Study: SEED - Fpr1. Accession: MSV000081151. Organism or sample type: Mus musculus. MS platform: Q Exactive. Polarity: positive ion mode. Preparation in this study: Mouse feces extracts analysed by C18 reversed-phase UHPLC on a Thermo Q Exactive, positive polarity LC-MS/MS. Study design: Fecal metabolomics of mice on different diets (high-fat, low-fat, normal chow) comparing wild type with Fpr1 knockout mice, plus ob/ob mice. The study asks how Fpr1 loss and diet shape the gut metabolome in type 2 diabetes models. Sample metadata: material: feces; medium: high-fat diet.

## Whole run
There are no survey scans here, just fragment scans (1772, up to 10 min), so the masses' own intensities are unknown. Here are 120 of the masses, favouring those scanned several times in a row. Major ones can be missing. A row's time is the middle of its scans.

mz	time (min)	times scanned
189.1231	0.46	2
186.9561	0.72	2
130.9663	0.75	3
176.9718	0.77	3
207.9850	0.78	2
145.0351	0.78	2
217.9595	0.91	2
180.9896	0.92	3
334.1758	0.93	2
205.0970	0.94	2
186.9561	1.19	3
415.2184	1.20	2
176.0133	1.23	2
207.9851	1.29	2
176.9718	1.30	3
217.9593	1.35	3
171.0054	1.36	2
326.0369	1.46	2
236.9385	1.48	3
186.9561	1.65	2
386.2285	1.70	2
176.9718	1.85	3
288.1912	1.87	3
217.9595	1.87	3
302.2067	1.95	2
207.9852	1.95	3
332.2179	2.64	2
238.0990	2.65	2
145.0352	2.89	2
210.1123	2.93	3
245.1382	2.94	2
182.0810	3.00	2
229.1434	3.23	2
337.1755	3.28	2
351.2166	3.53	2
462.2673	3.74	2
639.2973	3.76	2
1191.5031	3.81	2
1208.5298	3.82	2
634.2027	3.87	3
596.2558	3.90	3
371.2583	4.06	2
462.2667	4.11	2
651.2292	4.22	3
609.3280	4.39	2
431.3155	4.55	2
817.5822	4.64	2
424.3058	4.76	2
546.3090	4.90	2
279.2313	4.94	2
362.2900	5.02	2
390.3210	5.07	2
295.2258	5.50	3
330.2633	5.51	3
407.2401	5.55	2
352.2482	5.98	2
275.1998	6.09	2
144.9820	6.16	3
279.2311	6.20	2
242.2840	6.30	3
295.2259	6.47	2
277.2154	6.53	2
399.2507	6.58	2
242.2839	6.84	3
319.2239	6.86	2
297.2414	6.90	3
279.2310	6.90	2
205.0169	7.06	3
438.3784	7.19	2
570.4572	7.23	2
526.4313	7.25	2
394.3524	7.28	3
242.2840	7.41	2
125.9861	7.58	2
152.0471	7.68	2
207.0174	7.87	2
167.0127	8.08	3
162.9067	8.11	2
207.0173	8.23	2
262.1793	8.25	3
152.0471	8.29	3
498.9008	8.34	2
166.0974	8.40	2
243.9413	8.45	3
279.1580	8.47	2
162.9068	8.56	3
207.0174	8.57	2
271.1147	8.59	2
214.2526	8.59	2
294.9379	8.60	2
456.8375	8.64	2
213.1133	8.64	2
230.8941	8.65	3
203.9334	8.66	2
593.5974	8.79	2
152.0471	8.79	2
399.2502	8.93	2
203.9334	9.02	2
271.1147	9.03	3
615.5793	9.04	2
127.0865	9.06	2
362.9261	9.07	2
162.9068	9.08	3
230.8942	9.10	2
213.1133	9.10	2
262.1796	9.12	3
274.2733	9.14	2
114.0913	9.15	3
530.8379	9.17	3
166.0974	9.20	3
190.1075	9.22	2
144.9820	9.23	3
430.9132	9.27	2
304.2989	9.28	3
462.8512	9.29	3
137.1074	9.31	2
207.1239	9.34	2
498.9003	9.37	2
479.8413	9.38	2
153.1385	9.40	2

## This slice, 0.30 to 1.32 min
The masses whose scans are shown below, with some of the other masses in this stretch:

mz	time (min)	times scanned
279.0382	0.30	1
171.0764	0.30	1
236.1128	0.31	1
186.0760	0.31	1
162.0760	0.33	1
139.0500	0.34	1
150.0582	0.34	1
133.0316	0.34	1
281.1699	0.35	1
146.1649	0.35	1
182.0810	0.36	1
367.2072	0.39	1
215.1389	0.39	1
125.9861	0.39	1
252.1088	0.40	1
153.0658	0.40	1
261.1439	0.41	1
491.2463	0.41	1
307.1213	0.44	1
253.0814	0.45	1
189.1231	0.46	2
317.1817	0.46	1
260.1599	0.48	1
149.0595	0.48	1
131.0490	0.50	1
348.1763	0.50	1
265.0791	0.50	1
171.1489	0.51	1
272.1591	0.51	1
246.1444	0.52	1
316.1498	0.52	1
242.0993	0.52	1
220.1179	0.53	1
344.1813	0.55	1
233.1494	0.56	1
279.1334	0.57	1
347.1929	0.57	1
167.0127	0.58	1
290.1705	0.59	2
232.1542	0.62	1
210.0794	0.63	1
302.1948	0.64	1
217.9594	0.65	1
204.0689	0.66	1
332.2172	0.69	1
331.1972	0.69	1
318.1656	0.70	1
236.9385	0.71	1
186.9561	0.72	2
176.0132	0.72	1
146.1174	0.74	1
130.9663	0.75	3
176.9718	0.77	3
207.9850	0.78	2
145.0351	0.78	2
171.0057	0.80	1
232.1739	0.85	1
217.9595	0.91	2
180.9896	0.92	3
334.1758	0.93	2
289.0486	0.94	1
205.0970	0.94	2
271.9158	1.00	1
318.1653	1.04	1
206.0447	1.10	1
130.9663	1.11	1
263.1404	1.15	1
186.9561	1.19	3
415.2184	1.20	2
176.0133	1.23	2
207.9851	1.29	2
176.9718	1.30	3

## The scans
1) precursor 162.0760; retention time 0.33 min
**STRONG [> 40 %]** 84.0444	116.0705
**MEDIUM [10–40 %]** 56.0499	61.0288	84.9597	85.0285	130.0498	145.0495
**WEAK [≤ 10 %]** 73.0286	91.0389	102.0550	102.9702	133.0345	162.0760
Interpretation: Likely formula C6H11NO4 ([M+H]+, ion C6H12NO4+). (p = 0.97).
Candidates for C6H11NO4 [M+H]+, with the chance of each:
- Glutamic acid gamma methyl ester, COC(=O)CCC(N)C(=O)O 0.13
- Aminoadipate, NC(CCCC(=O)O)C(=O)O 0.05
- something else 0.82
Annotated peaks:
- 56.0499 = C3H6N+ (C3H6O4 lost)
- 61.0288 = C2H5O2+ (C4H7NO2 lost)
- 73.0286 = C3H5O2+ (C3H7NO2 lost)
- 84.0444 = C4H6NO+ (C2H6O3 lost)
- 85.0285 = C4H5O2+ (C2H7NO2 lost)
- 91.0389 = C3H7O3+ (C3H5NO lost)
- 102.0550 = C4H8NO2+ (C2H4O2 lost)
- 116.0705 = C5H10NO2+ (CH2O2 lost)
- 130.0498 = C5H8NO3+ (CH4O lost)
- 145.0495 = C6H9O4+ (NH3 lost)
- 162.0760 = C6H12NO4+ (precursor)

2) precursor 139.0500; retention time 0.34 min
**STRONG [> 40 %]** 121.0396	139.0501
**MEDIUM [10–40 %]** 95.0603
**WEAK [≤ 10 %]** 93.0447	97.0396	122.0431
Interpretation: Urocanic acid, C6H6N2O2, [M+H]+, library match (level 2). SMILES O=C(O)C=Cc1c[nH]cn1.
Annotated peaks:
- 93.0447 = C5H5N2+ (CH2O2 lost)
- 95.0603 = C5H7N2+ (CO2 lost)
- 97.0396 = C4H5N2O+ (C2H2O lost)
- 121.0396 = C6H5N2O+ (H2O lost)
- 139.0501 = C6H7N2O2+ (precursor)

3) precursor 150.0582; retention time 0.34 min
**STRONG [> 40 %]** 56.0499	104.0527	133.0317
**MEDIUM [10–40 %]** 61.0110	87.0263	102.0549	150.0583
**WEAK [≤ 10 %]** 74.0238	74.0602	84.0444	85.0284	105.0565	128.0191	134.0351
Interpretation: [M+H]+, C5H11NO2S, C(CSC)C(N)C(=O)O, Methionine [level 2].
Annotated peaks:
- 56.0499 = C3H6N+ (C2H6O2S lost)
- 61.0110 = C2H5S+ (C3H7NO2 lost)
- 74.0238 = C2H4NO2+ (C3H8S lost)
- 74.0602 = C3H8NO+ (C2H4OS lost)
- 84.0444 = C4H6NO+
- 85.0284 = C4H5O2+
- 87.0263 = C4H7S+ (CH5NO2 lost)
- 102.0549 = C4H8NO2+ (CH4S lost)
- 104.0527 = C4H10NS+ (CH2O2 lost)
- 133.0317 = C5H9O2S+ (NH3 lost)
- 150.0583 = C5H12NO2S+ (precursor)

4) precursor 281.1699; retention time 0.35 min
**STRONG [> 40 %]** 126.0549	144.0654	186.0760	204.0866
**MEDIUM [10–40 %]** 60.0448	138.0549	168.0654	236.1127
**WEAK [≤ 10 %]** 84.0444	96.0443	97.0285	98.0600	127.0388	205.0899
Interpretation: Likely formula C11H21NO6 ([M+NH4]+, ion C11H25N2O6+). (p = 0.93). Class: Organooxygen compounds.
Candidates for C11H21NO6 [M+NH4]+, with the chance of each:
- CC(=O)NC1C(OC(C)C)OC(CO)C(O)C1O 0.41
- CCCOC1OC(CO)C(O)C(O)C1NC(C)=O 0.26
- something else 0.33
Annotated peaks:
- 60.0448 = C2H6NO+
- 84.0444 = C4H6NO+
- 96.0443 = C5H6NO+
- 98.0600 = C5H8NO+
- 126.0549 = C6H8NO2+
- 138.0549 = C7H8NO2+
- 144.0654 = C6H10NO3+
- 168.0654 = C8H10NO3+
- 186.0760 = C8H12NO4+
- 204.0866 = C8H14NO5+
- 236.1127 = C9H18NO6+ (C2H7N lost)

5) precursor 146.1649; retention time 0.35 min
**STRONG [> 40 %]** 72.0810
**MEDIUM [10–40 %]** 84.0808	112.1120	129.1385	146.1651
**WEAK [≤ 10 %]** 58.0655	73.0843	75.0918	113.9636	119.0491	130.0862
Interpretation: [M+H]+ of spermidine (C7H19N3); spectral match. NCCCCNCCCN.
Annotated peaks:
- 58.0655 = C3H8N+ (C4H12N2 lost)
- 72.0810 = C4H10N+ (C3H10N2 lost)
- 75.0918 = C3H11N2+ (C4H9N lost)
- 129.1385 = C7H17N2+ (NH3 lost)
- 146.1651 = C7H20N3+ (precursor)

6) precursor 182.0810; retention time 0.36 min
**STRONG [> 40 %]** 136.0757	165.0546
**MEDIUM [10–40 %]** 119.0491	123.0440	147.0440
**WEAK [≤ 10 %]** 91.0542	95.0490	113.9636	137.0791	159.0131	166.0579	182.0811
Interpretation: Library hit: Tyrosine; C9H11NO3; [M+H]+; NC(Cc1ccc(O)cc1)C(=O)O.
Annotated peaks:
- 91.0542 = C7H7+ (C2H5NO3 lost)
- 95.0490 = C6H7O+ (C3H5NO2 lost)
- 119.0491 = C8H7O+ (CH5NO2 lost)
- 123.0440 = C7H7O2+ (C2H5NO lost)
- 136.0757 = C8H10NO+ (CH2O2 lost)
- 147.0440 = C9H7O2+ (H2O + NH3 lost)
- 165.0546 = C9H9O3+ (NH3 lost)
- 182.0811 = C9H12NO3+ (precursor)

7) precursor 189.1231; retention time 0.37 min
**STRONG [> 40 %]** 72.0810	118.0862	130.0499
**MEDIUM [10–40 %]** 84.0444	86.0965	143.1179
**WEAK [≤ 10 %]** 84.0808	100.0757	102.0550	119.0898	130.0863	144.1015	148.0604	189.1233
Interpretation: Likely formula C8H16N2O3 ([M+H]+, ion C8H17N2O3+). (p = 0.98).
Candidates for C8H16N2O3 [M+H]+, with the chance of each:
- Ala-Val, CC(N)C(=O)NC(C(=O)O)C(C)C 0.15
- 2-(3-aminopropanoylamino)-3-methylbutanoic acid, CC(C)C(NC(=O)CCN)C(=O)O 0.04
- something else 0.81
Annotated peaks:
- 72.0810 = C4H10N+ (C4H7NO3 lost)
- 84.0444 = C4H6NO+ (C4H11NO2 lost)
- 84.0808 = C5H10N+ (C3H7NO3 lost)
- 86.0965 = C5H12N+ (C3H5NO3 lost)
- 102.0550 = C4H8NO2+ (C4H9NO lost)
- 118.0862 = C5H12NO2+ (C3H5NO lost)
- 130.0499 = C5H8NO3+ (C3H9N lost)
- 143.1179 = C7H15N2O+ (CH2O2 lost)
- 189.1233 = C8H17N2O3+ (precursor)

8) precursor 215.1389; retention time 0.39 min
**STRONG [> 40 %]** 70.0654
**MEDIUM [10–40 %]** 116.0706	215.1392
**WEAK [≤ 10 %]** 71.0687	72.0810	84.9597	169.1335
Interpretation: Putatively H-Pro-Val-OH (C10H18N2O3, [M+H]+): CC(C)C(NC(=O)C1CCCN1)C(=O)O.
Annotated peaks:
- 70.0654 = C4H8N+ pyrrolinium (proline/pyrrolidine immonium)
- 72.0810 = C4H10N+ valine immonium
- 116.0706 = C5H10NO2+ (C5H9NO lost)
- 169.1335 = C9H17N2O+ (CH2O2 lost)
- 215.1392 = C10H19N2O3+ (precursor)

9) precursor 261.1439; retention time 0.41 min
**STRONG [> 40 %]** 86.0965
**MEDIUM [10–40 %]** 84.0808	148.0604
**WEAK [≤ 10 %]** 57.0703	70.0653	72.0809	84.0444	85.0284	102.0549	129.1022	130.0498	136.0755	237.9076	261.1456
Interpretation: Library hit: Leu-Glu; C11H20N2O5; [M+H]+; CC(C)CC(N)C(=O)NC(CCC(=O)O)C(=O)O. Stereochemistry is not determined.
Annotated peaks:
- 57.0703 = C4H9+
- 70.0653 = C4H8N+ (C7H13NO5 lost)
- 72.0809 = C4H10N+ (C7H11NO5 lost)
- 84.0444 = C4H6NO+ (C7H15NO4 lost)
- 84.0808 = C5H10N+ (C6H11NO5 lost)
- 85.0284 = C4H5O2+ (C7H16N2O3 lost)
- 86.0965 = C5H12N+ (C6H9NO5 lost)
- 102.0549 = C4H8NO2+ (C7H13NO3 lost)
- 129.1022 = C6H13N2O+ (C5H8O4 lost)
- 130.0498 = C5H8NO3+ (C6H13NO2 lost)
- 136.0755 = C8H10NO+
- 148.0604 = C5H10NO4+ (C6H11NO lost)
- 261.1456 = C11H21N2O5+ (precursor)

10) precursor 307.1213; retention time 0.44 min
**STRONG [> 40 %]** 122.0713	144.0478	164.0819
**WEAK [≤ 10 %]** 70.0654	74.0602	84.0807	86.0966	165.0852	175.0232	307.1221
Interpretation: Likely formula C14H19N4O2S ([M]+, ion C14H19N4O2S+). (p = 0.97). Class: Diazines.
Candidates for C14H19N4O2S [M]+, with the chance of each:
- CC(=O)Nc1nc(C)ncc1C[n+]1csc(CCO)c1C (in silico) 0.20
- CC(=O)OCCc1sc[n+](Cc2cnc(C)nc2N)c1C 0.09
- CC(=O)Nc1ccc(C[n+]2csc(CCO)c2C)c(N)n1 0.03
- something else 0.68
Annotated peaks:
- 86.0966 = C5H12N+
- 122.0713 = C6H8N3+ (C8H11NO2S lost)
- 144.0478 = C6H10NOS+ (C8H9N3O lost)
- 164.0819 = C8H10N3O+ (C6H9NOS lost)
- 307.1221 = C14H19N4O2S+ (precursor)

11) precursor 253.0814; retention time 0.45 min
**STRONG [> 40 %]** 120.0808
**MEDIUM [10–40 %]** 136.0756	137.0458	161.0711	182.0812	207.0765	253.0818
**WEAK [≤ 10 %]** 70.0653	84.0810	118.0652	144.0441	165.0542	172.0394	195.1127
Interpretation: Likely formula C11H12N2O5 ([M+H]+, ion C11H13N2O5+). (p = 0.91).
Candidates for C11H12N2O5 [M+H]+, with the chance of each:
- NC(=O)C(=O)NC(Cc1ccc(O)cc1)C(=O)O (in silico) 0.11
- something else 0.89
Annotated peaks:
- 70.0653 = C4H8N+ (C7H5NO5 lost)
- 84.0810 = C5H10N+ (C6H3NO5 lost)
- 118.0652 = C8H8N+ (C3H5NO5 lost)
- 120.0808 = C8H10N+ (C3H3NO5 lost)
- 136.0756 = C8H10NO+ (C3H3NO4 lost)
- 144.0441 = C9H6NO+ (C2H7NO4 lost)
- 161.0711 = C9H9N2O+ (C2H4O4 lost)
- 165.0542 = C9H9O3+ (C2H4N2O2 lost)
- 172.0394 = C10H6NO2+
- 182.0812 = C9H12NO3+ (C2HNO2 lost)
- 207.0765 = C10H11N2O3+ (CH2O2 lost)
- 253.0818 = C11H13N2O5+ (precursor)

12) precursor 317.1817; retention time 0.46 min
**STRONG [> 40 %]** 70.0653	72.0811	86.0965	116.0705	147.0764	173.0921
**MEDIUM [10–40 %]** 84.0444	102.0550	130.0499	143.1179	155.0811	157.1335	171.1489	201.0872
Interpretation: Likely formula C13H24N4O5 ([M+H]+, ion C13H25N4O5+). (p = 0.93).
Annotated peaks:
- 70.0653 = C4H8N+
- 72.0811 = C4H10N+
- 84.0444 = C4H6NO+
- 86.0965 = C5H12N+
- 102.0550 = C4H8NO2+
- 116.0705 = C5H10NO2+
- 130.0499 = C5H8NO3+ (C8H17N3O2 lost)
- 143.1179 = C7H15N2O+ (C6H10N2O4 lost)
- 147.0764 = C5H11N2O3+ (C8H14N2O2 lost)
- 155.0811 = C7H11N2O2+ (C6H14N2O3 lost)
- 157.1335 = C8H17N2O+ (C5H8N2O4 lost)
- 171.1489 = C9H19N2O+ (C4H6N2O4 lost)
- 173.0921 = C7H13N2O3+ (C6H12N2O2 lost)
- 201.0872 = C8H13N2O4+ (C5H12N2O lost)

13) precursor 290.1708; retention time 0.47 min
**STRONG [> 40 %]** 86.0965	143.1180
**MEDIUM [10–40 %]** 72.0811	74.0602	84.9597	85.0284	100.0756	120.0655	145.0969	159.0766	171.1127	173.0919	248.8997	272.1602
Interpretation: Likely formula C12H23N3O5 ([M+H]+, ion C12H24N3O5+). (p = 0.94).
Candidates for C12H23N3O5 [M+H]+, with the chance of each:
- Gly-Ile-Thr, CCC(C)C(NC(=O)CN)C(=O)NC(C(=O)O)C(C)O 0.23
- Gly-Leu-Thr, CC(C)CC(NC(=O)CN)C(=O)NC(C(=O)O)C(C)O 0.05
- something else 0.72
Annotated peaks:
- 72.0811 = C4H10N+
- 74.0602 = C3H8NO+
- 85.0284 = C4H5O2+
- 86.0965 = C5H12N+
- 100.0756 = C5H10NO+ (C7H14N2O4 lost)
- 120.0655 = C4H10NO3+ (C8H14N2O2 lost)
- 143.1180 = C7H15N2O+ (C5H9NO4 lost)
- 145.0969 = C6H13N2O2+ (C6H11NO3 lost)
- 159.0766 = C6H11N2O3+ (C6H13NO2 lost)
- 171.1127 = C8H15N2O2+ (C4H9NO3 lost)
- 173.0919 = C7H13N2O3+ (C5H11NO2 lost)
- 272.1602 = C12H22N3O4+ (H2O lost)

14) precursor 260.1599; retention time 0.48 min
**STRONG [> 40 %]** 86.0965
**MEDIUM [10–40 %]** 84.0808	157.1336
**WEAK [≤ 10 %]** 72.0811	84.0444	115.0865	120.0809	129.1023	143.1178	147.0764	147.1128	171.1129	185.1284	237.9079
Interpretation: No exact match. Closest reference: Leu-Glu, CC(C)CC(N)C(=O)NC(CCC(=O)O)C(=O)O ([M+H]+ 261.1445), shifted by -0.9840 (+HN -O). So [M+H]+ of C11H21N3O4. The scaffold is a hypothesis.
Annotated peaks:
- 72.0811 = C4H10N+ (C7H12N2O4 lost)
- 84.0444 = C4H6NO+ (C7H16N2O3 lost)
- 84.0808 = C5H10N+ (C6H12N2O4 lost)
- 86.0965 = C5H12N+ (C6H10N2O4 lost)
- 115.0865 = C5H11N2O+ (C6H11NO3 lost)
- 129.1023 = C6H13N2O+ (C5H9NO3 lost)
- 143.1178 = C7H15N2O+ (C4H7NO3 lost)
- 147.0764 = C5H11N2O3+ (C6H11NO lost)
- 147.1128 = C6H15N2O2+ (C5H7NO2 lost)
- 171.1129 = C8H15N2O2+ (C3H7NO2 lost)

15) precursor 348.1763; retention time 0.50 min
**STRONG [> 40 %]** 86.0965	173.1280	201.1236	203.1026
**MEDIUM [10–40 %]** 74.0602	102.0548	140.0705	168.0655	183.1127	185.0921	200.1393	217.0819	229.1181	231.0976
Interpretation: Likely formula C14H25N3O7 ([M+H]+, ion C14H26N3O7+). (p = 0.97).
Candidates for C14H25N3O7 [M+H]+, with the chance of each:
- Leu-Ser-Glu, CC(C)CC(N)C(=O)NC(CO)C(=O)NC(CCC(=O)O)C(=O)O 0.14
- something else 0.86
Annotated peaks:
- 74.0602 = C3H8NO+
- 86.0965 = C5H12N+
- 102.0548 = C4H8NO2+
- 140.0705 = C7H10NO2+
- 168.0655 = C8H10NO3+ (C6H16N2O4 lost)
- 173.1280 = C8H17N2O2+ (C6H9NO5 lost)
- 183.1127 = C9H15N2O2+ (C5H11NO5 lost)
- 185.0921 = C8H13N2O3+ (C6H13NO4 lost)
- 200.1393 = C9H18N3O2+ (C5H8O5 lost)
- 201.1236 = C9H17N2O3+ (C5H9NO4 lost)
- 203.1026 = C8H15N2O4+ (C6H11NO3 lost)
- 217.0819 = C8H13N2O5+ (C6H13NO2 lost)
- 229.1181 = C10H17N2O4+ (C4H9NO3 lost)
- 231.0976 = C9H15N2O5+ (C5H11NO2 lost)

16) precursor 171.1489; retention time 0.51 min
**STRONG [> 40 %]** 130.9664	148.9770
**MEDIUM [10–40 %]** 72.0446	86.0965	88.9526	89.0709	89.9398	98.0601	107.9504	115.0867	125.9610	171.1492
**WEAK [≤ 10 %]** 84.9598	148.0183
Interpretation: Tentative composition C9H19N2O+. Some main peaks are unassigned, so the spectrum may be mixed.

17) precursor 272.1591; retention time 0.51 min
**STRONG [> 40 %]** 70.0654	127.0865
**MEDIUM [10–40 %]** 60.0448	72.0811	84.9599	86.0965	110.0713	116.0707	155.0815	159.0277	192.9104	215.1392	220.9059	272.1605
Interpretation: Elutes with scan 13, and together they fit one molecule, C12H23N3O5, as [M+H]+ there and [M+H-H2O]+ here. So this ion is probably C12H22N3O4+.
Annotated peaks:
- 60.0448 = C2H6NO+
- 70.0654 = C4H8N+
- 72.0811 = C4H10N+
- 86.0965 = C5H12N+ (C7H10N2O4 lost)
- 110.0713 = C5H8N3+ (C7H14O4 lost)
- 116.0707 = C5H10NO2+ (C7H12N2O2 lost)
- 127.0865 = C6H11N2O+ (C6H11NO3 lost)
- 155.0815 = C7H11N2O2+ (C5H11NO2 lost)
- 159.0277 = C4H5N3O4+•
- 215.1392 = C10H19N2O3+ (C2H3NO lost)
- 272.1605 = C12H22N3O4+ (precursor)

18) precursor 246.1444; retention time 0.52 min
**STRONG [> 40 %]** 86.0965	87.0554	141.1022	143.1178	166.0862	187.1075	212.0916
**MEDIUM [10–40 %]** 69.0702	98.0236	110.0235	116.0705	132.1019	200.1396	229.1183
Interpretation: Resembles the [M+H]+ spectrum of aspartylleucine (CC(C)CC(NC(=O)C(N)CC(=O)O)C(=O)O, m/z 247.1288); the precursor differs by +HN -O. That gives C10H19N3O4 ([M+H]+). The link is tentative.
Annotated peaks:
- 69.0702 = C5H9+ (C5H11N3O4 lost)
- 86.0965 = C5H12N+ (C5H8N2O4 lost)
- 87.0554 = C3H7N2O+ (C7H13NO3 lost)
- 98.0236 = C4H4NO2+ (C6H16N2O2 lost)
- 110.0235 = C5H4NO2+
- 116.0705 = C5H10NO2+ (C5H10N2O2 lost)
- 132.1019 = C6H14NO2+ (C4H6N2O2 lost)
- 141.1022 = C7H13N2O+ (C3H7NO3 lost)
- 143.1178 = C7H15N2O+ (C3H5NO3 lost)
- 166.0862 = C9H12NO2+
- 187.1075 = C8H15N2O3+ (C2H5NO lost)
- 200.1396 = C9H18N3O2+ (CH2O2 lost)
- 229.1183 = C10H17N2O4+ (NH3 lost)

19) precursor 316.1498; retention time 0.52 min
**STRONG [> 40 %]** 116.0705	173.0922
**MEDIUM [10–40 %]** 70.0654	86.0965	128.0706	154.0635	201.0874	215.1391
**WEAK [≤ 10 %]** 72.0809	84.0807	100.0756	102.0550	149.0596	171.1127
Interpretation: Likely formula C13H21N3O6 ([M+H]+, ion C13H22N3O6+). (p = 0.93).
Annotated peaks:
- 70.0654 = C4H8N+
- 72.0809 = C4H10N+
- 84.0807 = C5H10N+
- 86.0965 = C5H12N+
- 100.0756 = C5H10NO+
- 102.0550 = C4H8NO2+
- 116.0705 = C5H10NO2+
- 128.0706 = C6H10NO2+ (C7H12N2O4 lost)
- 149.0596 = C9H9O2+ (C4H13N3O4 lost)
- 171.1127 = C8H15N2O2+ (C5H7NO4 lost)
- 173.0922 = C7H13N2O3+ (C6H9NO3 lost)
- 201.0874 = C8H13N2O4+ (C5H9NO2 lost)
- 215.1391 = C10H19N2O3+ (C3H3NO3 lost)

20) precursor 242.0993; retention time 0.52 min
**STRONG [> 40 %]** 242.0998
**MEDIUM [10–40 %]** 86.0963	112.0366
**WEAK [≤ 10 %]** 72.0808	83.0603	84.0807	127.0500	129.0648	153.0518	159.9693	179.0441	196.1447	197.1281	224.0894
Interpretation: [M+Na]+ of C9H17NO5, probably pantothenic acid, CC(C)(CO)C(O)C(=O)NCCC(=O)O. (p = 0.84).
Candidates for C9H17NO5 [M+Na]+, with the chance of each:
- pantothenic acid, CC(C)(CO)C(O)C(=O)NCCC(=O)O 0.84
- something else 0.16
Annotated peaks:
- 72.0808 = C4H10N+ (C5H7NaO5 lost)
- 84.0807 = C5H10N+ (C4H7NaO5 lost)
- 86.0963 = C5H12N+ (C4H5NaO5 lost)
- 112.0366 = C3H7NNaO2+ (C6H10O3 lost)
- 153.0518 = C6H10NaO3+ (C3H7NO2 lost)
- 224.0894 = C9H15NNaO4+ (H2O lost)
- 242.0998 = C9H17NNaO5+ (precursor)

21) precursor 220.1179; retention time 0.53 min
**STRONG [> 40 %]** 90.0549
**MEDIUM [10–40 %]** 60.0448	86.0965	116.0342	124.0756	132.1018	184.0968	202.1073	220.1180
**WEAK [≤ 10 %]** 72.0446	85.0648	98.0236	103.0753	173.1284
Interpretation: Comes out with scan 20, and together they fit one molecule, C9H17NO5, as [M+Na]+ there and [M+H]+ here. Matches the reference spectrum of pantothenic acid. Formula C9H17NO5, ion [M+H]+, structure CC(C)(CO)C(O)C(=O)NCCC(=O)O.
Annotated peaks:
- 72.0446 = C3H6NO+ (C6H12O4 lost)
- 85.0648 = C5H9O+ (C4H9NO4 lost)
- 86.0965 = C5H12N+ (C4H6O5 lost)
- 90.0549 = C3H8NO2+ (C6H10O3 lost)
- 98.0236 = C4H4NO2+
- 103.0753 = C5H11O2+ (C4H7NO3 lost)
- 116.0342 = C4H6NO3+ (C5H12O2 lost)
- 124.0756 = C7H10NO+
- 184.0968 = C9H14NO3+ (2 H2O lost)
- 202.1073 = C9H16NO4+ (H2O lost)
- 220.1180 = C9H18NO5+ (precursor)

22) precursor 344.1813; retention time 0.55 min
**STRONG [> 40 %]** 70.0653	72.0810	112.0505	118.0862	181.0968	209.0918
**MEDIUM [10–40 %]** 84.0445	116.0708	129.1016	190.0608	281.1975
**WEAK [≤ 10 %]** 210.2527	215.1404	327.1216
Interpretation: Likely formula C15H25N3O6 ([M+H]+, ion C15H26N3O6+). (p = 0.95).
Candidates for C15H25N3O6 [M+H]+, with the chance of each:
- Glu-Pro-Val, CC(C)C(NC(=O)C1CCCN1C(=O)C(N)CCC(=O)O)C(=O)O 0.25
- Glu-Val-Pro, CC(C)C(NC(=O)C(N)CCC(=O)O)C(=O)N1CCCC1C(=O)O 0.12
- something else 0.63
Annotated peaks:
- 70.0653 = C4H8N+
- 72.0810 = C4H10N+
- 84.0445 = C4H6NO+
- 112.0505 = C4H6N3O+
- 116.0708 = C5H10NO2+
- 118.0862 = C5H12NO2+
- 129.1016 = C6H13N2O+
- 181.0968 = C9H13N2O2+ (C6H13NO4 lost)
- 209.0918 = C10H13N2O3+ (C5H13NO3 lost)

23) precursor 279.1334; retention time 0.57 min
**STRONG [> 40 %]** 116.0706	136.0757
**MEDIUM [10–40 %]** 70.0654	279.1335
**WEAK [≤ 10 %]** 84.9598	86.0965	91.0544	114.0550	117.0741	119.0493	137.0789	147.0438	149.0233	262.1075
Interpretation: Putatively tyrosyl-proline (C14H18N2O4, [M+H]+): NC(Cc1ccc(O)cc1)C(=O)N1CCCC1C(=O)O.
Annotated peaks:
- 70.0654 = C4H8N+ pyrrolinium (proline/pyrrolidine immonium)
- 86.0965 = C5H12N+ (C9H7NO4 lost)
- 91.0544 = C7H7+ benzyl/tropylium
- 114.0550 = C5H8NO2+ (C9H11NO2 lost)
- 116.0706 = C5H10NO2+ (C9H9NO2 lost)
- 119.0493 = C8H7O+ (C6H12N2O3 lost)
- 136.0757 = C8H10NO+ tyrosine immonium
- 147.0438 = C9H7O2+ (C5H12N2O2 lost)
- 149.0233 = C8H5O3+ (C6H14N2O lost)
- 262.1075 = C14H16NO4+ (NH3 lost)
- 279.1335 = C14H19N2O4+ (precursor)

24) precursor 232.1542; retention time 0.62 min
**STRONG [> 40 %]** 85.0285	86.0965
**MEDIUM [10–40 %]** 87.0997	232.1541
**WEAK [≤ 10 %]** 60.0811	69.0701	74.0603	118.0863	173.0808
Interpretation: acylcarnitine; CAR 4:0; C11H21NO4; [M+H]+.
Annotated peaks:
- 60.0811 = C3H10N+ (C8H12O4 lost)
- 69.0701 = C5H9+ (C6H13NO4 lost)
- 74.0603 = C3H8NO+ (C8H14O3 lost)
- 85.0285 = C4H5O2+ (C7H17NO2 lost)
- 86.0965 = C5H12N+ (C6H10O4 lost)
- 173.0808 = C8H13O4+ (C3H9N lost)
- 232.1541 = C11H22NO4+ (precursor)

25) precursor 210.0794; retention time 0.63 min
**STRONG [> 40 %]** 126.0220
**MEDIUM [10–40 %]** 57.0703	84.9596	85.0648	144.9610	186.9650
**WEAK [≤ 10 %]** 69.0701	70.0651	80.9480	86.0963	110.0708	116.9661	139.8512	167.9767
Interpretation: Likely formula C7H15NO4S ([M+H]+, ion C7H16NO4S+). (p = 0.99).
Candidates for C7H15NO4S [M+H]+, with the chance of each:
- CC(C)CC(=O)NCCS(=O)(=O)O (in silico) 0.10
- Tau-C5:0, CCCCC(=O)NCCS(=O)(=O)O (in silico) 0.07
- something else 0.83
Annotated peaks:
- 57.0703 = C4H9+ (C3H7NO4S lost)
- 70.0651 = C4H8N+ (C3H8O4S lost)
- 85.0648 = C5H9O+ (C2H7NO3S lost)
- 126.0220 = C2H8NO3S+ (C5H8O lost)

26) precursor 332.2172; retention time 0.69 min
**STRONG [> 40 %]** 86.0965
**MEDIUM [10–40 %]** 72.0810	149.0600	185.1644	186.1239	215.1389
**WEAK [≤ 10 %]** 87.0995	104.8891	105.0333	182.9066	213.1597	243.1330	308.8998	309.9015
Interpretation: Likely formula C15H29N3O5 ([M+H]+, ion C15H30N3O5+). (p = 0.98).
Annotated peaks:
- 72.0810 = C4H10N+
- 86.0965 = C5H12N+
- 105.0333 = C7H5O+
- 149.0600 = C9H9O2+
- 185.1644 = C10H21N2O+ (C5H9NO4 lost)
- 186.1239 = C8H16N3O2+ (C7H14O3 lost)
- 213.1597 = C11H21N2O2+ (C4H9NO3 lost)
- 215.1389 = C10H19N2O3+ (C5H11NO2 lost)
- 243.1330 = C11H19N2O4+ (C4H11NO lost)

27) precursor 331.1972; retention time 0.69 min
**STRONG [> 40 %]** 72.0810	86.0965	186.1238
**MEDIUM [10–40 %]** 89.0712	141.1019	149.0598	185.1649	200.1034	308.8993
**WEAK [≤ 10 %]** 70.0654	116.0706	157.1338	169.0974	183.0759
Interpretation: Likely formula C14H26N4O5 ([M+H]+, ion C14H27N4O5+). (p = 0.98).
Annotated peaks:
- 70.0654 = C4H8N+
- 72.0810 = C4H10N+
- 86.0965 = C5H12N+
- 89.0712 = C3H9N2O+
- 116.0706 = C5H10NO2+
- 141.1019 = C7H13N2O+ (C7H14N2O4 lost)
- 149.0598 = C9H9O2+
- 157.1338 = C8H17N2O+ (C6H10N2O4 lost)
- 169.0974 = C8H13N2O2+ (C6H14N2O3 lost)
- 183.0759 = C8H11N2O3+ (C6H16N2O2 lost)
- 185.1649 = C10H21N2O+ (C4H6N2O4 lost)
- 186.1238 = C8H16N3O2+ (C6H11NO3 lost)
- 200.1034 = C8H14N3O3+ (C6H13NO2 lost)

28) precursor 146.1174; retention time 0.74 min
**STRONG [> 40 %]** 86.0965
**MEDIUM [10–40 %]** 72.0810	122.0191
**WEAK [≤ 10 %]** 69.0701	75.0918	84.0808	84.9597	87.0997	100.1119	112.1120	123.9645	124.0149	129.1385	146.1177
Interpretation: Ion formula C7H16NO2+; adduct and structure open. (p = 1.00).
Annotated peaks:
- 72.0810 = C4H10N+ (C3H6O2 lost)
- 86.0965 = C5H12N+ (C2H4O2 lost)
- 146.1177 = C7H16NO2+ (precursor)

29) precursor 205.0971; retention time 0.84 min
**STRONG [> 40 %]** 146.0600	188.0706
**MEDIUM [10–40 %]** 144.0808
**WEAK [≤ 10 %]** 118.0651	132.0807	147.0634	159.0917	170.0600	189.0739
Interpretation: Level 2: Tryptophan | C11H12N2O2 | [M+H]+ | NC(Cc1c[nH]c2ccccc12)C(=O)O The spectrum does not separate it from O=C(O)CNCc1c[nH]c2ccccc12.
Annotated peaks:
- 118.0651 = C8H8N+ (C3H5NO2 lost)
- 132.0807 = C9H10N+ (C2H3NO2 lost)
- 144.0808 = C10H10N+ (CH3NO2 lost)
- 146.0600 = C9H8NO+ (C2H5NO lost)
- 159.0917 = C10H11N2+ (CH2O2 lost)
- 170.0600 = C11H8NO+ (H2O + NH3 lost)
- 188.0706 = C11H10NO2+ (NH3 lost)

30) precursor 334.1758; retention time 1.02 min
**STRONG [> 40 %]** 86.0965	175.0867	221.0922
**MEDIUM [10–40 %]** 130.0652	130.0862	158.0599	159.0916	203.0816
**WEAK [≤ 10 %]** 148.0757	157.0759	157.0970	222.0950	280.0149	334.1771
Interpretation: Likely formula C17H23N3O4 ([M+H]+, ion C17H24N3O4+). (p = 0.97).
Candidates for C17H23N3O4 [M+H]+, with the chance of each:
- CC(C)CC(N)C(=O)NC(CC1C(=O)Nc2ccccc21)C(=O)O (in silico) 0.11
- something else 0.89
Annotated peaks:
- 86.0965 = C5H12N+
- 130.0652 = C9H8N+
- 130.0862 = C6H12NO2+
- 158.0599 = C10H8NO+ (C7H16N2O3 lost)
- 159.0916 = C10H11N2+ (C7H13NO4 lost)
- 175.0867 = C10H11N2O+ (C7H13NO3 lost)
- 203.0816 = C11H11N2O2+ (C6H13NO2 lost)
- 221.0922 = C11H13N2O3+ (C6H11NO lost)
- 334.1771 = C17H24N3O4+ (precursor)

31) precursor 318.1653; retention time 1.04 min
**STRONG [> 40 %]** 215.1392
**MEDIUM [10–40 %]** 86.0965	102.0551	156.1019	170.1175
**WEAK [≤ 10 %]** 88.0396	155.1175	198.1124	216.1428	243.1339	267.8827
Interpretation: Likely formula C13H23N3O6 ([M+H]+, ion C13H24N3O6+). (p = 0.99).
Annotated peaks:
- 86.0965 = C5H12N+
- 102.0551 = C4H8NO2+
- 155.1175 = C8H15N2O+ (C5H9NO5 lost)
- 156.1019 = C8H14NO2+ (C5H10N2O4 lost)
- 170.1175 = C9H16NO2+ (C4H8N2O4 lost)
- 215.1392 = C10H19N2O3+ (C3H5NO3 lost)
- 243.1339 = C11H19N2O4+ (C2H5NO2 lost)

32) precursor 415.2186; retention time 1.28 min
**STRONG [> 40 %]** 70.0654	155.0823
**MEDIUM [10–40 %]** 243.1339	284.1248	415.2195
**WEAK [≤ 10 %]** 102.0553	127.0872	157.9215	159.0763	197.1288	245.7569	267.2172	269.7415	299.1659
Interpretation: Likely formula C18H30N4O7 ([M+H]+, ion C18H31N4O7+). (p = 0.97).
Candidates for C18H30N4O7 [M+H]+, with the chance of each:
- CC(C)CC(NC(=O)C(CCC(=O)O)NC(=O)CNC(=O)C1CCCN1)C(=O)O (in silico) 0.11
- CCC(C)C(NC(=O)C(CCC(=O)O)NC(=O)CNC(=O)C1CCCN1)C(=O)O (in silico) 0.08
- something else 0.81
Annotated peaks:
- 70.0654 = C4H8N+
- 102.0553 = C4H8NO2+
- 127.0872 = C6H11N2O+
- 155.0823 = C7H11N2O2+
- 159.0763 = C6H11N2O3+
- 197.1288 = C10H17N2O2+
- 243.1339 = C11H19N2O4+ (C7H12N2O3 lost)
- 267.2172 = C14H27N4O+ (C4H4O6 lost)
- 284.1248 = C12H18N3O5+ (C6H13NO2 lost)
- 415.2195 = C18H31N4O7+ (precursor)

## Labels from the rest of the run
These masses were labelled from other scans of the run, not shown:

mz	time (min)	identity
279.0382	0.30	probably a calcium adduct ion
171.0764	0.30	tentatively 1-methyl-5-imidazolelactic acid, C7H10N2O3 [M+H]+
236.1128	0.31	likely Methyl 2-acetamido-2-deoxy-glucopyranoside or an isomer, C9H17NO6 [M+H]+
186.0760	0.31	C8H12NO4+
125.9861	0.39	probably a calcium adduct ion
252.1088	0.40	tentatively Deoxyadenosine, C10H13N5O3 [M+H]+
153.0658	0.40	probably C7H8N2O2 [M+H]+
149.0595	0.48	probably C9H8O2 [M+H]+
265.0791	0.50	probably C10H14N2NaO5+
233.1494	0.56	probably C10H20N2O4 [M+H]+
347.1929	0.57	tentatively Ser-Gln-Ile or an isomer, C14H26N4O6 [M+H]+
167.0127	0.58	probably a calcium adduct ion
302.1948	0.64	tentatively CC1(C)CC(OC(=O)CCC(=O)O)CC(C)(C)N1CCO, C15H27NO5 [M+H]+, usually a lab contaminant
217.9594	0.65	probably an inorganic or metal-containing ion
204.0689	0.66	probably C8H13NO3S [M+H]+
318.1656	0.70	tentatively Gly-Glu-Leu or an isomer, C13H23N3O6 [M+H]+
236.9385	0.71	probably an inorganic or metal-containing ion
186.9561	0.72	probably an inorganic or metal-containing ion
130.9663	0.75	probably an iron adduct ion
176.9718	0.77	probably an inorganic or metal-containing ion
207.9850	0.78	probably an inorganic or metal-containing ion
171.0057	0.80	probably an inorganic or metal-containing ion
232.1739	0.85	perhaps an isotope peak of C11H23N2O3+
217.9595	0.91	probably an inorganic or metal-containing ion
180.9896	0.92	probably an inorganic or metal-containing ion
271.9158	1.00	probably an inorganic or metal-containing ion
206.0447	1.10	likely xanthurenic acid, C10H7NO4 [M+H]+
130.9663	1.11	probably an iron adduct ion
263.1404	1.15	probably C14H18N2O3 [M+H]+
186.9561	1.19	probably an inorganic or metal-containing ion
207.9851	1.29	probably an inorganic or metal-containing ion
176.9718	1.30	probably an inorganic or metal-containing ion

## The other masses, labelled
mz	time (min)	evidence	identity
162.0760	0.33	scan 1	probably C6H11NO4 [M+H]+
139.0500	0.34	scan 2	putatively Urocanic acid, C6H6N2O2 [M+H]+
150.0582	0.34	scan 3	putatively Methionine, C5H11NO2S [M+H]+
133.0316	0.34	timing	probably [M+H-NH3]+ of the molecule that gives 150.0582 (putatively Methionine)
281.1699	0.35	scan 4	probably C11H21NO6 [M+NH4]+
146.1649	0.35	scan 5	putatively spermidine, C7H19N3 [M+H]+
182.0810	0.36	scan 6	putatively Tyrosine, C9H11NO3 [M+H]+
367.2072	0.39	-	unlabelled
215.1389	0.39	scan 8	putatively H-Pro-Val-OH, C10H18N2O3 [M+H]+
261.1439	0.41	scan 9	putatively Leu-Glu or an isomer, C11H20N2O5 [M+H]+
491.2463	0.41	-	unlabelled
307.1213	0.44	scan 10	probably C14H19N4O2S [M]+
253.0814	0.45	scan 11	probably C11H12N2O5 [M+H]+
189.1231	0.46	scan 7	probably C8H16N2O3 [M+H]+
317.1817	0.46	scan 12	probably C13H24N4O5 [M+H]+
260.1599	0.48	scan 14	probably C11H21N3O4 [M+H]+
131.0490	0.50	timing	probably [M+H-H2O]+ of the molecule that gives 149.0595 (C9H8O2)
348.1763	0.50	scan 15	probably C14H25N3O7 [M+H]+
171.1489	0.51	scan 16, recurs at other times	tentatively C9H19N2O+ (the spectrum may be mixed) (perhaps background, or a peak's tail)
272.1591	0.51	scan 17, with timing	probably [M+H-H2O]+ of the molecule that gives 290.1705 (C12H23N3O5)
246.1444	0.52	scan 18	probably C10H19N3O4 [M+H]+
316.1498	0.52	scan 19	probably C13H21N3O6 [M+H]+
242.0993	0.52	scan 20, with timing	probably [M+Na]+ of the molecule that gives 220.1179 (putatively pantothenic acid)
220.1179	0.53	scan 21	putatively pantothenic acid, C9H17NO5 [M+H]+
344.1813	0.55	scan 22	probably C15H25N3O6 [M+H]+
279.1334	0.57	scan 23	putatively tyrosyl-proline, C14H18N2O4 [M+H]+
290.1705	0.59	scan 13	probably C12H23N3O5 [M+H]+
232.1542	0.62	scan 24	CAR 4:0, C11H21NO4 [M+H]+
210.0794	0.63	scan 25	probably C7H15NO4S [M+H]+
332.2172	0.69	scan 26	probably C15H29N3O5 [M+H]+
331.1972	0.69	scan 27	probably C14H26N4O5 [M+H]+
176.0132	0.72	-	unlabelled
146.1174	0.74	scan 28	C7H16NO2+
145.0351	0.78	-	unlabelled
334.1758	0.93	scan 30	probably C17H23N3O4 [M+H]+
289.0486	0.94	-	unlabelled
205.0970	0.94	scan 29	putatively Tryptophan or an isomer, C11H12N2O2 [M+H]+
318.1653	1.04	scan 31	probably C13H23N3O6 [M+H]+
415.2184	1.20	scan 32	probably C18H30N4O7 [M+H]+
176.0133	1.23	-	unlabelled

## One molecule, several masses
- At 0.34 min, 2 masses probably come from one molecule, putatively Methionine (C5H11NO2S): 150.0582 [M+H]+ and 133.0316 [M+H-NH3]+.
- At 0.48 min, 2 masses probably come from one molecule, C9H8O2: 149.0595 [M+H]+ and 131.0490 [M+H-H2O]+.
- At 0.53 min, 2 masses probably come from one molecule, putatively pantothenic acid (C9H17NO5): 220.1179 [M+H]+ and 242.0993 [M+Na]+.
- At 0.59 min, 2 masses probably come from one molecule, C12H23N3O5: 290.1705 [M+H]+ and 272.1591 [M+H-H2O]+.